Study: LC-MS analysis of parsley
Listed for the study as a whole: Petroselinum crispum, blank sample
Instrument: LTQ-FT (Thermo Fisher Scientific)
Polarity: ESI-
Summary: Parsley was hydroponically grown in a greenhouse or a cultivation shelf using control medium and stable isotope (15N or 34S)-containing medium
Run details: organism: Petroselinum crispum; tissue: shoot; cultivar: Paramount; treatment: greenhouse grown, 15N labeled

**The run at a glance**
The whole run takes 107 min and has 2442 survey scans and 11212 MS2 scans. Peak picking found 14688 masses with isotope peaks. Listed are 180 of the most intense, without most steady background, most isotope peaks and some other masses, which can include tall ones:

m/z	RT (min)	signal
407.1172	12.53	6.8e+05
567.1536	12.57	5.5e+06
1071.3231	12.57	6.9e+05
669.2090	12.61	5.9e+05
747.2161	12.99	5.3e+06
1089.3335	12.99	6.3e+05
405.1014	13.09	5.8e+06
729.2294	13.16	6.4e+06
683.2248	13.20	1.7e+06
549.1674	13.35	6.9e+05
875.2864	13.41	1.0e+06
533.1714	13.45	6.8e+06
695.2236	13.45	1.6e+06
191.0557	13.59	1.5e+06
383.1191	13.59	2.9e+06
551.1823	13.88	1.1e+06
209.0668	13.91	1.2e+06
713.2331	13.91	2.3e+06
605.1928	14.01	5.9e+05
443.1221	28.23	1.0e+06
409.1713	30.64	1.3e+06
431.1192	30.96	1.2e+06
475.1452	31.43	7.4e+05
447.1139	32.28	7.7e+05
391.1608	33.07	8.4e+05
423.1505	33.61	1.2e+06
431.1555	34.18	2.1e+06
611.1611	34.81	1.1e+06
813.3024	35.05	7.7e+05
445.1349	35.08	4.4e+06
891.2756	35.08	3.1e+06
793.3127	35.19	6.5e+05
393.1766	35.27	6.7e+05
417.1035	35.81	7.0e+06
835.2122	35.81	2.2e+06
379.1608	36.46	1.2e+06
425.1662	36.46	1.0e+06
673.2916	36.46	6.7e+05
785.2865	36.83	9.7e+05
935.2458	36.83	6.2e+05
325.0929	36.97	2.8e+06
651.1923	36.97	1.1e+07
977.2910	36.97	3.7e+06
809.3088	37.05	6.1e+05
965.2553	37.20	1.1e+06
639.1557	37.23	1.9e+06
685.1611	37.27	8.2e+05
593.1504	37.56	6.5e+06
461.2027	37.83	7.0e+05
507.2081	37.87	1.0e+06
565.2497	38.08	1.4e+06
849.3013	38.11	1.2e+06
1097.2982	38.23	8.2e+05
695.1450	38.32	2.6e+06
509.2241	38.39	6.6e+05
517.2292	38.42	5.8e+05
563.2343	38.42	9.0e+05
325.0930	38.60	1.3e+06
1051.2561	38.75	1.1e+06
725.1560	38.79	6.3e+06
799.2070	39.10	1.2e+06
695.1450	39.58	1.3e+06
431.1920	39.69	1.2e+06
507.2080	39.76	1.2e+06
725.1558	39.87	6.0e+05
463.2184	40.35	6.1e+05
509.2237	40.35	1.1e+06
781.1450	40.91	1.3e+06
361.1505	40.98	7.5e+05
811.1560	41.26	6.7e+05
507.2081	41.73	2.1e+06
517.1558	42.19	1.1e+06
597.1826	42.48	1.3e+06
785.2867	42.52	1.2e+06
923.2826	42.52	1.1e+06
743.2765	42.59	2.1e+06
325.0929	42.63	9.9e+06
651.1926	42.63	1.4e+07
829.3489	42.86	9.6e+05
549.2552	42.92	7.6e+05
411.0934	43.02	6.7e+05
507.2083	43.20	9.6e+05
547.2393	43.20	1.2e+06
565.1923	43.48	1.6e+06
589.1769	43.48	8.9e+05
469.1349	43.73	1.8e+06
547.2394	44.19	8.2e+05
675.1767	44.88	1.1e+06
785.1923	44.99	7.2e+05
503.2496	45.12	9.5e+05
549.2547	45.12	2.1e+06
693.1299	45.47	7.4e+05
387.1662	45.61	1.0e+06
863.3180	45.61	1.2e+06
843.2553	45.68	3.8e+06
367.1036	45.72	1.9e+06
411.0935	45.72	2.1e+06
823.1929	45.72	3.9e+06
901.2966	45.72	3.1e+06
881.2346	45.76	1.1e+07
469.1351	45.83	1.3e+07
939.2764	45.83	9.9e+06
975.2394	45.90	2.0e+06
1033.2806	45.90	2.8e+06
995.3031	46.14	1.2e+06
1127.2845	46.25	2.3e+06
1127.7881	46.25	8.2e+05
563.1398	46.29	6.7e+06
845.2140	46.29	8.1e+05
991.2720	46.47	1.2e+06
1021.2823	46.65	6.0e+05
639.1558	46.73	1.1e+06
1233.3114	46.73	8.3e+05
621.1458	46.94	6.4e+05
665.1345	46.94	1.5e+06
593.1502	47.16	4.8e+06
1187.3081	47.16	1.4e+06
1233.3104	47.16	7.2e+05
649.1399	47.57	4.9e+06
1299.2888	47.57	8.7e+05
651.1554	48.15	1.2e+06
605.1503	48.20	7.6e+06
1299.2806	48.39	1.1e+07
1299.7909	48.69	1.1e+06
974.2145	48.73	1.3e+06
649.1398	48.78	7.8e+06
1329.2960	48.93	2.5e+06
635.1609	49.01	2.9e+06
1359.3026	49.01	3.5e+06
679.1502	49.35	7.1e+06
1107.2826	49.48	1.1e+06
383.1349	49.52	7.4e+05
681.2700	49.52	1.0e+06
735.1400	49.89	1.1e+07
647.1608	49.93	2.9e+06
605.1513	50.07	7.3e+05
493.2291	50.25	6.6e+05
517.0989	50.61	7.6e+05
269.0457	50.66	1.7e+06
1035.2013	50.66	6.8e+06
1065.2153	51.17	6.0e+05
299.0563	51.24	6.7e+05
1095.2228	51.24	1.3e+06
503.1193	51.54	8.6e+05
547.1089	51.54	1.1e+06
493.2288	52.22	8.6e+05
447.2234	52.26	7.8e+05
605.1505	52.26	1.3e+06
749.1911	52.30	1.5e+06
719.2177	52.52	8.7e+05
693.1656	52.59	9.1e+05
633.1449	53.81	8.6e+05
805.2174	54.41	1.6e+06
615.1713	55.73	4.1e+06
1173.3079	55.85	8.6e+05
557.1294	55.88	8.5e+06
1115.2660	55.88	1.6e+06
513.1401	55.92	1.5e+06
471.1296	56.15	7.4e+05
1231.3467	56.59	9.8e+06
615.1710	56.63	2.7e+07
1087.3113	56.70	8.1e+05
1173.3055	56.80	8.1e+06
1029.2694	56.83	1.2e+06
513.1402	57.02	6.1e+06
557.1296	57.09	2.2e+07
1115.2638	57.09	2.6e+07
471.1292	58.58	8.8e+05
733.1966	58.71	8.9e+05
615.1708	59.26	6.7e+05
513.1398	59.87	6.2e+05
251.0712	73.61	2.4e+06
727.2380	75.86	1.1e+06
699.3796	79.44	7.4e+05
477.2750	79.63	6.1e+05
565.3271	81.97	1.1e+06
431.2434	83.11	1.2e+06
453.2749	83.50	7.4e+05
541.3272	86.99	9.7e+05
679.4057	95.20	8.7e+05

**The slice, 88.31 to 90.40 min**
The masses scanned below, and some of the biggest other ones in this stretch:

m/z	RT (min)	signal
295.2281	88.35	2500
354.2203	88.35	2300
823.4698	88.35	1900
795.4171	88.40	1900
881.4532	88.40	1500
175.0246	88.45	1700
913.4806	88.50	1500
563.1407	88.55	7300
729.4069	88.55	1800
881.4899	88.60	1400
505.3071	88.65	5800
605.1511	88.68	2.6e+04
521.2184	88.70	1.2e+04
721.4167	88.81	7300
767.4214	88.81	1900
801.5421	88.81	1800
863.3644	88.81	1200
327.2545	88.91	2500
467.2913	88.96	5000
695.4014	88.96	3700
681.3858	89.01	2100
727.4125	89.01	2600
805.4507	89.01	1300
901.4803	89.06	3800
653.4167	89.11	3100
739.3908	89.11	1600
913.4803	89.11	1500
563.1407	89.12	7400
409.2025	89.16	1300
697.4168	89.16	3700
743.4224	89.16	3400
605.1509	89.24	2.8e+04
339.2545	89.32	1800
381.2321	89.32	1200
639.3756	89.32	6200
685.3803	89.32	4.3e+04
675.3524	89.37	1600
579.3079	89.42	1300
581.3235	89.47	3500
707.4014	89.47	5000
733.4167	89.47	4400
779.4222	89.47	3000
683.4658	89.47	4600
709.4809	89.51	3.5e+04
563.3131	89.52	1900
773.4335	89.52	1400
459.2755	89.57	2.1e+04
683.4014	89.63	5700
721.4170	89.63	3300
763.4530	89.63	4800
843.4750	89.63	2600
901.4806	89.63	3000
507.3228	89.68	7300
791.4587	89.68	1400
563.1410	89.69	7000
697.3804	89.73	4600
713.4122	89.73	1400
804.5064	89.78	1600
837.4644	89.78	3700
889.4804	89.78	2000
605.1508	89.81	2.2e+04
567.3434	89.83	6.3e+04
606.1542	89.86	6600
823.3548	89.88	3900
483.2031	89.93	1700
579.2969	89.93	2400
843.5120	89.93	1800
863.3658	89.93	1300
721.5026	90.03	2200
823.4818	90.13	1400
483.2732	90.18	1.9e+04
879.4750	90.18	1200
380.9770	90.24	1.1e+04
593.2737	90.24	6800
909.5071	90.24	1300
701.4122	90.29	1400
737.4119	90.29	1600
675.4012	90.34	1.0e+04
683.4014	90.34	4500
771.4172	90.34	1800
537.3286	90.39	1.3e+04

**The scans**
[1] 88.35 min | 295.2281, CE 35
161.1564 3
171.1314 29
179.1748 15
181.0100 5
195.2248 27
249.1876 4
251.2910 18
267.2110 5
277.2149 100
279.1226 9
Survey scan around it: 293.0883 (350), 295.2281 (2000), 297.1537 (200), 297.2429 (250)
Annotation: Likely formula C18H32O3 ([M-H]-, ion C18H31O3-).

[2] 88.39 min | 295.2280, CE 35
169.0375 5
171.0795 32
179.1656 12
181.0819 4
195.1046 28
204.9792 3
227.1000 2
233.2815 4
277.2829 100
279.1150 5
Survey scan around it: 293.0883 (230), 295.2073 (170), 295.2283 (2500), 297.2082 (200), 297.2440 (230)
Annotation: Ion formula probably C18H31O3-. This scan alone may not settle the call. Much of the strong signal is not assigned to this ion.

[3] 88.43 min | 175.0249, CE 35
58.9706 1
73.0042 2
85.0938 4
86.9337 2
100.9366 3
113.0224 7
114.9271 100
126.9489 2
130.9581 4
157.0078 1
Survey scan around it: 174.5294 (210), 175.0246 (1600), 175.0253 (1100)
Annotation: Ion formula probably C6H7O6-. Much of the strong signal is not assigned to this ion.

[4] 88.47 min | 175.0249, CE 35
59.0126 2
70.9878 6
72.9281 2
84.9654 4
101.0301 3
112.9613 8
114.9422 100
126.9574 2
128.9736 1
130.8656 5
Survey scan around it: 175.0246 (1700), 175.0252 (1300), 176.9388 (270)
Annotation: Reads as inorganic or metal-containing ion. This scan alone may not settle the call.

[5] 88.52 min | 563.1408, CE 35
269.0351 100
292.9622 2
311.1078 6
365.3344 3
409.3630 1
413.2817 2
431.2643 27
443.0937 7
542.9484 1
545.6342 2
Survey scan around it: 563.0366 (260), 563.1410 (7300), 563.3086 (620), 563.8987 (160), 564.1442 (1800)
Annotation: Ion formula probably C26H27O14-. This scan alone may not settle the call. Much of the strong signal is not assigned to this ion.

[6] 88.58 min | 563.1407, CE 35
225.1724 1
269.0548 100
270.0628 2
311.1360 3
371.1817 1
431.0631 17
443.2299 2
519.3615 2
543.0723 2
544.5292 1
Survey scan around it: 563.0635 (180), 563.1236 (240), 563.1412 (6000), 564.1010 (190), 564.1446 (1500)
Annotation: Tentatively CNC(=O)C12CC1C(n1cnc3c(NCc4cccc(Cl)c4)nc(C#Cc4ccc(F)c(F)c4)nc31)C(O)C2O (C28H23ClF2N6O3, [M-H]-).
Chance of each structure for C28H23ClF2N6O3 [M-H]-: CNC(=O)C12CC1C(n1cnc3c(NCc4cccc(Cl)c4)nc(C#Cc4ccc(F)c(F)c4)nc31)C(O)C2O (0.60); not listed (0.40)
Peak assignments: 431.0631: C22H10ClF2N6-

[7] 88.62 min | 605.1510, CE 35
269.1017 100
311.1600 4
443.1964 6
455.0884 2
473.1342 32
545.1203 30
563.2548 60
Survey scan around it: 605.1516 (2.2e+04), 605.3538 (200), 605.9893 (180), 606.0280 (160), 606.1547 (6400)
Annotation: The ion is C28H29O15-. This scan alone may not settle the call.

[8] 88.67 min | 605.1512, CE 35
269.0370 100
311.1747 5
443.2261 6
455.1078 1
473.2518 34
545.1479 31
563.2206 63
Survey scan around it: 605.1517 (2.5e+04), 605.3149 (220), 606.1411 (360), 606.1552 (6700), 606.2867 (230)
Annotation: Ion formula probably C28H29O15-. This scan alone may not settle the call.

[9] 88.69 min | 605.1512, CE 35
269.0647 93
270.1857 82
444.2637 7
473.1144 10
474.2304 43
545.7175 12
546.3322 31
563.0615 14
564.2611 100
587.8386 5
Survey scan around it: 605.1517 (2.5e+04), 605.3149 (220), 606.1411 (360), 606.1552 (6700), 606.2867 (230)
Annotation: Ion formula probably C28H29O15-. This scan alone may not settle the call. Much of the strong signal is not assigned to this ion.

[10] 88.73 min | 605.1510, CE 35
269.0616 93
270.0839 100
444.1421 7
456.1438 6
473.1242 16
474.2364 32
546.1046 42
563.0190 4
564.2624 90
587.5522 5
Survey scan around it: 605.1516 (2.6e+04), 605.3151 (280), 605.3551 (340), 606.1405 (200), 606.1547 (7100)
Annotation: Ion formula probably C28H29O15-. Much of the strong signal is not assigned to this ion.

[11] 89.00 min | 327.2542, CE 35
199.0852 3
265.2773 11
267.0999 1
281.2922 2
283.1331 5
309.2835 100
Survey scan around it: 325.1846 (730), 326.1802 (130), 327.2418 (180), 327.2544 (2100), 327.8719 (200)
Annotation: Ion formula probably C19H35O4-. Much of the strong signal is not assigned to this ion.

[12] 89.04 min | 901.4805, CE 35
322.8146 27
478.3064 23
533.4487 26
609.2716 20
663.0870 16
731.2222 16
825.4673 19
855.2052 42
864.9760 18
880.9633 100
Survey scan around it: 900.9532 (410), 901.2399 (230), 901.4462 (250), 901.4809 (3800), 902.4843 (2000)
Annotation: Ion formula probably C45H73O18-. This scan alone may not settle the call. Much of the strong signal is not assigned to this ion.

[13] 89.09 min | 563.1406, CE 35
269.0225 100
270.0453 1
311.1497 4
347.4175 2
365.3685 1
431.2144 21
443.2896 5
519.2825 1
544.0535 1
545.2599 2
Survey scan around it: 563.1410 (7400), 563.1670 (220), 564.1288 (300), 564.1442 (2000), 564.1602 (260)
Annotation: Ion formula probably C26H27O14-. This scan alone may not settle the call.

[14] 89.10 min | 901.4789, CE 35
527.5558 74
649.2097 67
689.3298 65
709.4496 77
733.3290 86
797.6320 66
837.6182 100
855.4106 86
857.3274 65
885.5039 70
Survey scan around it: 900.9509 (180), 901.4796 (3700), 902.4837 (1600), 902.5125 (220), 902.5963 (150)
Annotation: Ion formula probably C45H73O18-. This scan alone may not settle the call. Much of the strong signal is not assigned to this ion.

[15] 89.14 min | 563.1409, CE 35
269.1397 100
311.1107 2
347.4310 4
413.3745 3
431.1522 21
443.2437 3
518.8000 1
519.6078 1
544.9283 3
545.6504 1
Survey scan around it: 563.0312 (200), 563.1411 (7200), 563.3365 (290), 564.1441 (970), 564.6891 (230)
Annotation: Ion formula probably C26H27O14-. This scan alone may not settle the call.
Chance of each structure for C26H28O14 [M-H]-: Apiin, O=c1cc(-c2ccc(O)cc2)oc2cc(OC3OC(CO)C(O)C(O)C3OC3OCC(O)(CO)C3O)cc(O)c12 (0.15); not listed (0.85)
Peak assignments: 269.1397: C14H21O5-

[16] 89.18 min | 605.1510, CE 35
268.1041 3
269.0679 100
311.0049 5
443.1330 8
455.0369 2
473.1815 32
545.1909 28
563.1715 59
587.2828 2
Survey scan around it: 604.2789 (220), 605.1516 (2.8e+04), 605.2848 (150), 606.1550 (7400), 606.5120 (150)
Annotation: Ion formula probably C28H29O15-. This scan alone may not settle the call.
Peak assignments: 473.1815: C25H29O9-; 443.1330: C23H23O9-; 311.0049: C12H7O10-; 269.0679: C12H13O7-

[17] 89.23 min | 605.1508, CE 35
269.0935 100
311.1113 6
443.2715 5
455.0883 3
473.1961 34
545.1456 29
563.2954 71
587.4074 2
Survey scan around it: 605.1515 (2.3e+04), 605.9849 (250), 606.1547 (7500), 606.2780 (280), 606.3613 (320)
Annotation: Ion formula probably C28H29O15-. This scan alone may not settle the call. Much of the strong signal is not assigned to this ion.

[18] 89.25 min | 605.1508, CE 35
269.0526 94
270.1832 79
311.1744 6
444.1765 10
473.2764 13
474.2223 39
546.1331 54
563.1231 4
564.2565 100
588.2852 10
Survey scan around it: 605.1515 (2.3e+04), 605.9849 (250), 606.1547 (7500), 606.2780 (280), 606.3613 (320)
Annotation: Ion formula probably C28H29O15-. This scan alone may not settle the call.

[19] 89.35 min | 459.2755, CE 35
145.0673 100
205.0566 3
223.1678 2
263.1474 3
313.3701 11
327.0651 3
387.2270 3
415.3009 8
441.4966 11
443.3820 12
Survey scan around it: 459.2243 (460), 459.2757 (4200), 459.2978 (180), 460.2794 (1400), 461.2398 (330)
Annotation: Ion formula probably C27H39O6-.

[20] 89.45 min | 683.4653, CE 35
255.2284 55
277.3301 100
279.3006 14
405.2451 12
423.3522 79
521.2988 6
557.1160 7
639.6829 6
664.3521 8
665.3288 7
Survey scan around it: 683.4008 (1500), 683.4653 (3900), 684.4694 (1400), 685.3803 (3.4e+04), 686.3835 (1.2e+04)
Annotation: Ion formula probably C38H68O8P-. This scan alone may not settle the call. Much of the strong signal is not assigned to this ion.

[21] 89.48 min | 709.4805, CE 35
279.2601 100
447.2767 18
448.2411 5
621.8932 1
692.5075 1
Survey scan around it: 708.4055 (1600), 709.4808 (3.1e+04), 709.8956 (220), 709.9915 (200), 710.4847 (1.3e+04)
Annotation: Ion formula probably C40H70O8P-. This scan alone may not settle the call. Much of the strong signal is not assigned to this ion.

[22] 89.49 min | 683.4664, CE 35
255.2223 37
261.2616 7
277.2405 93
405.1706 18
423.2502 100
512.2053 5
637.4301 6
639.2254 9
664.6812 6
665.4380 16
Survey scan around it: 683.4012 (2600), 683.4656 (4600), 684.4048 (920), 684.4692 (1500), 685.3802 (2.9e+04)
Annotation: A weak lead: PA 35:3, C38H69O8P, [M-H]-.

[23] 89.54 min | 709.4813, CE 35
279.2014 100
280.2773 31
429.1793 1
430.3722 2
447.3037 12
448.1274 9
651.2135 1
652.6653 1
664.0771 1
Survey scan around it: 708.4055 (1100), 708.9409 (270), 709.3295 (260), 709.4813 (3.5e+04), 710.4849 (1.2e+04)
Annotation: Ion formula probably C40H70O8P-. This scan alone may not settle the call. Much of the strong signal is not assigned to this ion.

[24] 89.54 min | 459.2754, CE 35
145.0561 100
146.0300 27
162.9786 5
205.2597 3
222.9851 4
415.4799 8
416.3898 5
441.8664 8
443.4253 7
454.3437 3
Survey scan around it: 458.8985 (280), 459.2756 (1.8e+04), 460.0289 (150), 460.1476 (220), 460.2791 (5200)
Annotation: Ion formula probably C27H39O6-. Much of the strong signal is not assigned to this ion.

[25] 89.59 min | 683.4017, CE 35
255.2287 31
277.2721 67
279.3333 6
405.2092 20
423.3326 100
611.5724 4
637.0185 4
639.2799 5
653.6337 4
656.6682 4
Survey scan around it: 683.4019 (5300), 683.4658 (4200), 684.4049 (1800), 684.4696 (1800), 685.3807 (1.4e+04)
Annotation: Ion formula probably C36H59O12-. This scan alone may not settle the call.

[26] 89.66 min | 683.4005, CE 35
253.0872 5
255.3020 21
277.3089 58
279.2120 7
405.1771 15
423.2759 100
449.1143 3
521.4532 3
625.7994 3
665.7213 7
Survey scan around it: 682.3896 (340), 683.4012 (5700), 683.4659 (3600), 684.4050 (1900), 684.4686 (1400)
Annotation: Ion formula probably C36H59O12-.
Peak assignments: 423.2759: C24H39O6-; 405.1771: C18H29O10-; 279.2120: C21H27-; 253.0872: C16H13O3-

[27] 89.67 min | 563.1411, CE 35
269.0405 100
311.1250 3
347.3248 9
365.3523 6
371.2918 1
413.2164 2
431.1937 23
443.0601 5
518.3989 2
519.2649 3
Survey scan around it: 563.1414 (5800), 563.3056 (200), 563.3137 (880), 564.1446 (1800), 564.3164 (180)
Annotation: Likely formula C26H28O14 ([M-H]-, ion C26H27O14-).
Peak assignments: 443.0601: C21H15O11-

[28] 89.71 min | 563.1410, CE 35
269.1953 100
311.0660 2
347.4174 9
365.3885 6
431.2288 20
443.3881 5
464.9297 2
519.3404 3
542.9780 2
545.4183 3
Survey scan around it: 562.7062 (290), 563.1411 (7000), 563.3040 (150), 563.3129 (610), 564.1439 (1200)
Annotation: Ion formula probably C26H27O14-. This scan alone may not settle the call. Much of the strong signal is not assigned to this ion.

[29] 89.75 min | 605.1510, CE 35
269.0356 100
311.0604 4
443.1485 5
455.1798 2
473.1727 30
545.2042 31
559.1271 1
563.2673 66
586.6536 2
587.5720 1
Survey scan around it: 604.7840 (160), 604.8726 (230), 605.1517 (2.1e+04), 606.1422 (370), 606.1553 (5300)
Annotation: Ion formula probably C28H29O15-. This scan alone may not settle the call. Much of the strong signal is not assigned to this ion.

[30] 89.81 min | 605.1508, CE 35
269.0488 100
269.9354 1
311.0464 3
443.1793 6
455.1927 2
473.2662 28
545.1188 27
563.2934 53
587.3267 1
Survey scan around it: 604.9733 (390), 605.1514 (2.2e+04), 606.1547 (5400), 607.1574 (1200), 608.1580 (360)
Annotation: Ion formula probably C28H29O15-. This scan alone may not settle the call. Much of the strong signal is not assigned to this ion.

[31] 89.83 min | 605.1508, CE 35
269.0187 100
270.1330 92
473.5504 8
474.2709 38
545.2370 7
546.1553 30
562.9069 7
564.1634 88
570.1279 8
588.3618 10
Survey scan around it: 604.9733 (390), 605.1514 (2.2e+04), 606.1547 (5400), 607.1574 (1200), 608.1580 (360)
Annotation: Ion formula probably C28H29O15-. This scan alone may not settle the call. Much of the strong signal is not assigned to this ion.

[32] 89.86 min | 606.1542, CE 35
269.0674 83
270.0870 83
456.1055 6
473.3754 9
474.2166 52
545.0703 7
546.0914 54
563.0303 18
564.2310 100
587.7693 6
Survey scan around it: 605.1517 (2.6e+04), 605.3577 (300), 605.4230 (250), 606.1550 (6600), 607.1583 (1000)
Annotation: Ion formula probably C28H29O15-. What was isolated is the M+1 isotope of that ion.

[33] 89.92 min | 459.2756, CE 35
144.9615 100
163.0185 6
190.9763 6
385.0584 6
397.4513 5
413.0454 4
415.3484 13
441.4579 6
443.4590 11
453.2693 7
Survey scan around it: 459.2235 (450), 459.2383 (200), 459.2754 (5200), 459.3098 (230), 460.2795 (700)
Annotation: Ion formula probably C27H39O6-. This scan alone may not settle the call. Much of the strong signal is not assigned to this ion.

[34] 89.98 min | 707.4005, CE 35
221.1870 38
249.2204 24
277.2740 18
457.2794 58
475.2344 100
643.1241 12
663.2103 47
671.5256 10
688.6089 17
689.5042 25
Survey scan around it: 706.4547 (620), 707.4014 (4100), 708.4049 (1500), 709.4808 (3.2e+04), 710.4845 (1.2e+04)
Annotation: Ion formula probably C38H59O12-.

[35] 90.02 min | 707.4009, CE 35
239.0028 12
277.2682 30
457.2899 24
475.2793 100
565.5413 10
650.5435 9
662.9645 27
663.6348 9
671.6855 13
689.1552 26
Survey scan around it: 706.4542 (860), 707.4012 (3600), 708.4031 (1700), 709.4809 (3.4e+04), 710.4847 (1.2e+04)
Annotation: Ion formula probably C38H59O12-. This ion alone may not settle the call. Much of the strong signal is not assigned to this ion.

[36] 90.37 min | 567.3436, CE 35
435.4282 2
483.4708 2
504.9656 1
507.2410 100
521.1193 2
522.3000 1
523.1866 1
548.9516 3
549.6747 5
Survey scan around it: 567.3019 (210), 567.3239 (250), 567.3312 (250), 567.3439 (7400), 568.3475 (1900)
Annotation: Ion formula probably C33H47N2O6-. This scan alone may not settle the call. Much of the strong signal is not assigned to this ion.

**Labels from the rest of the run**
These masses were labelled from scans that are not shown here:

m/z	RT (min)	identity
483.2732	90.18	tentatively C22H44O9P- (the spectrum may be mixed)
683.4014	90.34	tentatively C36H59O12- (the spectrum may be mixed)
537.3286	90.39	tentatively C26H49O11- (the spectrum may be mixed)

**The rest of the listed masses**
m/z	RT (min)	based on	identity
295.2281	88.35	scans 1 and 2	probably C18H32O3 [M-H]-
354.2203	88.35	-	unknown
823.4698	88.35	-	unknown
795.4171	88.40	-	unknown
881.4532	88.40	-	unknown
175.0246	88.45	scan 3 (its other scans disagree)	tentatively C6H7O6- (the spectrum may be mixed)
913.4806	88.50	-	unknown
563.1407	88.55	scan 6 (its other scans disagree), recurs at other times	tentatively CNC(=O)C12CC1C(n1cnc3c(NCc4cccc(Cl)c4)nc(C#Cc4ccc(F)c(F)c4)nc31)C(O)C2O, C28H23ClF2N6O3 [M-H]- (perhaps background, or a peak's tail)
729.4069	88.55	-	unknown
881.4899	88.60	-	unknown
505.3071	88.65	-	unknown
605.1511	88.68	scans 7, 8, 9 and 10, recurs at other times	probably C28H29O15- (perhaps background, or a peak's tail)
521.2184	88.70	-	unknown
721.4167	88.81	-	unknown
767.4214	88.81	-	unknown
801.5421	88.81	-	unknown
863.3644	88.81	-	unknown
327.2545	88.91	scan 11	tentatively C19H35O4- (the spectrum may be mixed)
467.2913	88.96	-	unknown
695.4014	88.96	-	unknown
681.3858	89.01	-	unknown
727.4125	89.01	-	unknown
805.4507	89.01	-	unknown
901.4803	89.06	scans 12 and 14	tentatively C45H73O18- (the spectrum may be mixed)
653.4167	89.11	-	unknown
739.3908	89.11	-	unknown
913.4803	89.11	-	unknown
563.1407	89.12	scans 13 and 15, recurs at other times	tentatively C26H27O14- (perhaps background, or a peak's tail)
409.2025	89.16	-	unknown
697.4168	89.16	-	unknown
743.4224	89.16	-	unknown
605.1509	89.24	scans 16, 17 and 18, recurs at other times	tentatively C28H29O15- (perhaps background, or a peak's tail)
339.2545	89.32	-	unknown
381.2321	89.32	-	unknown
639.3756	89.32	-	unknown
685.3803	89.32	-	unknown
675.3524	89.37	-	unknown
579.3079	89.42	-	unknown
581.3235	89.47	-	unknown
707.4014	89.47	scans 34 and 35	tentatively C38H59O12-
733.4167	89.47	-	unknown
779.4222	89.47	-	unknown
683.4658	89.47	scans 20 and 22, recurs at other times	tentatively PA 35:3, C38H69O8P [M-H]- (perhaps background, or a peak's tail)
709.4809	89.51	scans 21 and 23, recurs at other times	tentatively C40H70O8P- (the spectrum may be mixed) (perhaps background, or a peak's tail)
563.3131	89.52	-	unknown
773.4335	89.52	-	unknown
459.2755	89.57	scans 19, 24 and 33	tentatively C27H39O6-
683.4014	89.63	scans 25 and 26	tentatively C36H59O12-
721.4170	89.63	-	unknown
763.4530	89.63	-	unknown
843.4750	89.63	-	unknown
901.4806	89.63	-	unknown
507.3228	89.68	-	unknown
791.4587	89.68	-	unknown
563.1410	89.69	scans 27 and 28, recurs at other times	probably C26H28O14 [M-H]- (perhaps background, or a peak's tail)
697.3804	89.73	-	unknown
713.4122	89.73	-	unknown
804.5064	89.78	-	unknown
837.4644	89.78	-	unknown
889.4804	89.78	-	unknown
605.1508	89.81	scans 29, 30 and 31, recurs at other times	tentatively C28H29O15- (the spectrum may be mixed) (perhaps background, or a peak's tail)
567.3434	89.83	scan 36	tentatively C33H47N2O6- (the spectrum may be mixed)
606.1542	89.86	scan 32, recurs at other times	perhaps an isotope peak of C28H29O15- (perhaps background, or a peak's tail)
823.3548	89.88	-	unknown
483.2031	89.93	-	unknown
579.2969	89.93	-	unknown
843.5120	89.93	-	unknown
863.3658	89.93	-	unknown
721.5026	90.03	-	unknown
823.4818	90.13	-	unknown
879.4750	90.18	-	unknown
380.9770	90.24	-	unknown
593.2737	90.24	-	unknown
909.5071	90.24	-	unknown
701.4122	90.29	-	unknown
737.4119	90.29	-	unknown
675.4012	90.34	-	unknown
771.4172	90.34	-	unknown